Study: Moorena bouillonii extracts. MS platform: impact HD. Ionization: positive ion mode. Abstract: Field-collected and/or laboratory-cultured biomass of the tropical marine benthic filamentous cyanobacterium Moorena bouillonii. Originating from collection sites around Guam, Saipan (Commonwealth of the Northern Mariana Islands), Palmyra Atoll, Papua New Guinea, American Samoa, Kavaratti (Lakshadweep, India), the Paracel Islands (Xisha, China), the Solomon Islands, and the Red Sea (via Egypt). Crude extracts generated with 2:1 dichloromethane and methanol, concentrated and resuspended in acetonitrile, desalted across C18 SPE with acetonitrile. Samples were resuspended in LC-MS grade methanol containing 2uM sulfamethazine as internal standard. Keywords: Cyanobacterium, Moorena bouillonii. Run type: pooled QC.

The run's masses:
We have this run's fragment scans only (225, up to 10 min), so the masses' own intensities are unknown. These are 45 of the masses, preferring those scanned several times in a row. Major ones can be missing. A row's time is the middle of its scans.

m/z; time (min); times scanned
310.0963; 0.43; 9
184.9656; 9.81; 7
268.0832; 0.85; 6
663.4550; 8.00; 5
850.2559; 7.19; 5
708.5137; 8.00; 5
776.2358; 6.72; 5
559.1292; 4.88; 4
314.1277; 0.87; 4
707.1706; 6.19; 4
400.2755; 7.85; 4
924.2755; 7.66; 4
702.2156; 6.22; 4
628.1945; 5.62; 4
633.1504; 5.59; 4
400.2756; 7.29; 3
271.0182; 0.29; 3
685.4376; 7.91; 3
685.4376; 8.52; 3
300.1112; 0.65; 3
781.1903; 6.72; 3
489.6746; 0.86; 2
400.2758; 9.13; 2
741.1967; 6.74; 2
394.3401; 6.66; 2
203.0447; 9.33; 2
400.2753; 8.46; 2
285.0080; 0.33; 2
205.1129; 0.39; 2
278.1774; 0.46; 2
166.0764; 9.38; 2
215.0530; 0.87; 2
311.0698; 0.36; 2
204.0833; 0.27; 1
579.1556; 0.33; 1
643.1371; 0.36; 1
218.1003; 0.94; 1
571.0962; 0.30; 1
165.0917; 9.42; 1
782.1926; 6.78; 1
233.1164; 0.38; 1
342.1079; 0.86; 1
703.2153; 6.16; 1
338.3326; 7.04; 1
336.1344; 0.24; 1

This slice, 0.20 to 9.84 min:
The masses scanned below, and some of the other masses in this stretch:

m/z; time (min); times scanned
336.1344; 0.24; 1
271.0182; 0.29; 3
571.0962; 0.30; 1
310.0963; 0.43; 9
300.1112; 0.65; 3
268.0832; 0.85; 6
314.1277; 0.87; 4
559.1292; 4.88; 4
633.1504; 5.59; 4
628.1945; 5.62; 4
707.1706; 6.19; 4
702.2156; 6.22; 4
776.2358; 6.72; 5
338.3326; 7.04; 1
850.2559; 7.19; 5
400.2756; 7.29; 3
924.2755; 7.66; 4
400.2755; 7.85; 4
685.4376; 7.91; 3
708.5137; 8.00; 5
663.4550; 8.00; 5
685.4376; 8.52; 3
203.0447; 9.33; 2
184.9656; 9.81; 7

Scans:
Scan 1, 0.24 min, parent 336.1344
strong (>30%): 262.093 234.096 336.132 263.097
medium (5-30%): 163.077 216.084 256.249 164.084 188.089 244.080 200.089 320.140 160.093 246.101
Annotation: Unknown.

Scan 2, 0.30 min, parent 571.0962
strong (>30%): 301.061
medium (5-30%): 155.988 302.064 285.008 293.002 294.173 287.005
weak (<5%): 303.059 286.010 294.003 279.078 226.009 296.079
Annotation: No annotation.

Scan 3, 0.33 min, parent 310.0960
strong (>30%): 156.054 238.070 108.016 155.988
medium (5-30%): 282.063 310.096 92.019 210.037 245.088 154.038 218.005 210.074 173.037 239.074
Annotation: Mass differences fit C2H4 to 282.063.

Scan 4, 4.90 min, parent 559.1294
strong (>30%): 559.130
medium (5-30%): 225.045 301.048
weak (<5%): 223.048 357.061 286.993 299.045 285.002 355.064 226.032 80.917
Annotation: Best ion formula, uncertain: C26H25ClN6NaO3S+. A better scan would help confirm this. Estimated probability 0.73.
Structure candidates for C26H25ClN6O3S [M+Na]+, most likely first:
N#CCCN(C1CCCC1)S(=O)(=O)c1ccc(Nc2ncc3c(n2)-c2ccc(Cl)cc2NC(=O)C3)cc1: 0.08
[C-]#[N+]CCN(C1CCCC1)S(=O)(=O)c1ccc(Nc2ncc3c(n2)-c2ccc(Cl)cc2NC(=O)C3)cc1: 0.03
not listed: 0.89
Fragment ions:
226.032 C13H8NOS+
559.130 C26H25ClN6NaO3S+ (precursor)

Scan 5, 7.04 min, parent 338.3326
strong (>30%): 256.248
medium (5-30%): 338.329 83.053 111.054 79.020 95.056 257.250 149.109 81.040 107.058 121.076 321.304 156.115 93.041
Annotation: Fragments with one fitting formula: 121.076 C7H9N2+.

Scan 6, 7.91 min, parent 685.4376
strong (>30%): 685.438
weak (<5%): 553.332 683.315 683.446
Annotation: Best ion formula, uncertain: C42H63NaO4P+. Another ion of the same compound would help confirm this.

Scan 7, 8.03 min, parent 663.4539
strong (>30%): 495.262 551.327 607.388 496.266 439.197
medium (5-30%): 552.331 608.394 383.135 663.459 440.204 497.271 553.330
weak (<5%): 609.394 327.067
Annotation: The ion is C42H64O4P+. A better scan would help confirm this.

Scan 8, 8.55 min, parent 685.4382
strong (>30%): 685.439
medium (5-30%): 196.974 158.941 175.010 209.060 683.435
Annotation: The ion is C42H63NaO4P+. Another ion of the same compound would help confirm this.

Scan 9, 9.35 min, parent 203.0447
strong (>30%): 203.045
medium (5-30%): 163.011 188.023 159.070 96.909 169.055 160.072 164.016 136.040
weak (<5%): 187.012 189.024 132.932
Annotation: Best ion formula, uncertain: C6H8KN6+. Another ion of the same compound would help confirm this.

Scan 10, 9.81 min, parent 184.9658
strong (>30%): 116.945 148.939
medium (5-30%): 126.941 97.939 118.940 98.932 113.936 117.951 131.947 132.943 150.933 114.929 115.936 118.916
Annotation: Likely inorganic or metal-containing ion. Estimated probability 0.80.

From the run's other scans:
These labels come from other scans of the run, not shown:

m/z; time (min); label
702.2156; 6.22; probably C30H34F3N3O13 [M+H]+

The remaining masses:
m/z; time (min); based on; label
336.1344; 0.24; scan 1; not assigned
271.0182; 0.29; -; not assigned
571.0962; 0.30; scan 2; not assigned
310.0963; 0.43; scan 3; not assigned
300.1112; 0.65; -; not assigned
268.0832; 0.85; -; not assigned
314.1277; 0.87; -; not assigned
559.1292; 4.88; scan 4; tentatively C26H25ClN6NaO3S+
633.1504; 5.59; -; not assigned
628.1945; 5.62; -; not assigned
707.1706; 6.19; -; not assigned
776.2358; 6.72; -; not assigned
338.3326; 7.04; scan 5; not assigned
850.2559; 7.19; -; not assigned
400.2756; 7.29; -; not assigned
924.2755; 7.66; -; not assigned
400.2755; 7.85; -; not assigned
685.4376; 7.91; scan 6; tentatively C42H63NaO4P+
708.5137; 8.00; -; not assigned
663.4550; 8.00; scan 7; probably C42H64O4P+
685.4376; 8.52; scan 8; probably C42H63NaO4P+
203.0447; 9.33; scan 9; tentatively C6H8KN6+
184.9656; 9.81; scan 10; probably an inorganic or metal-containing ion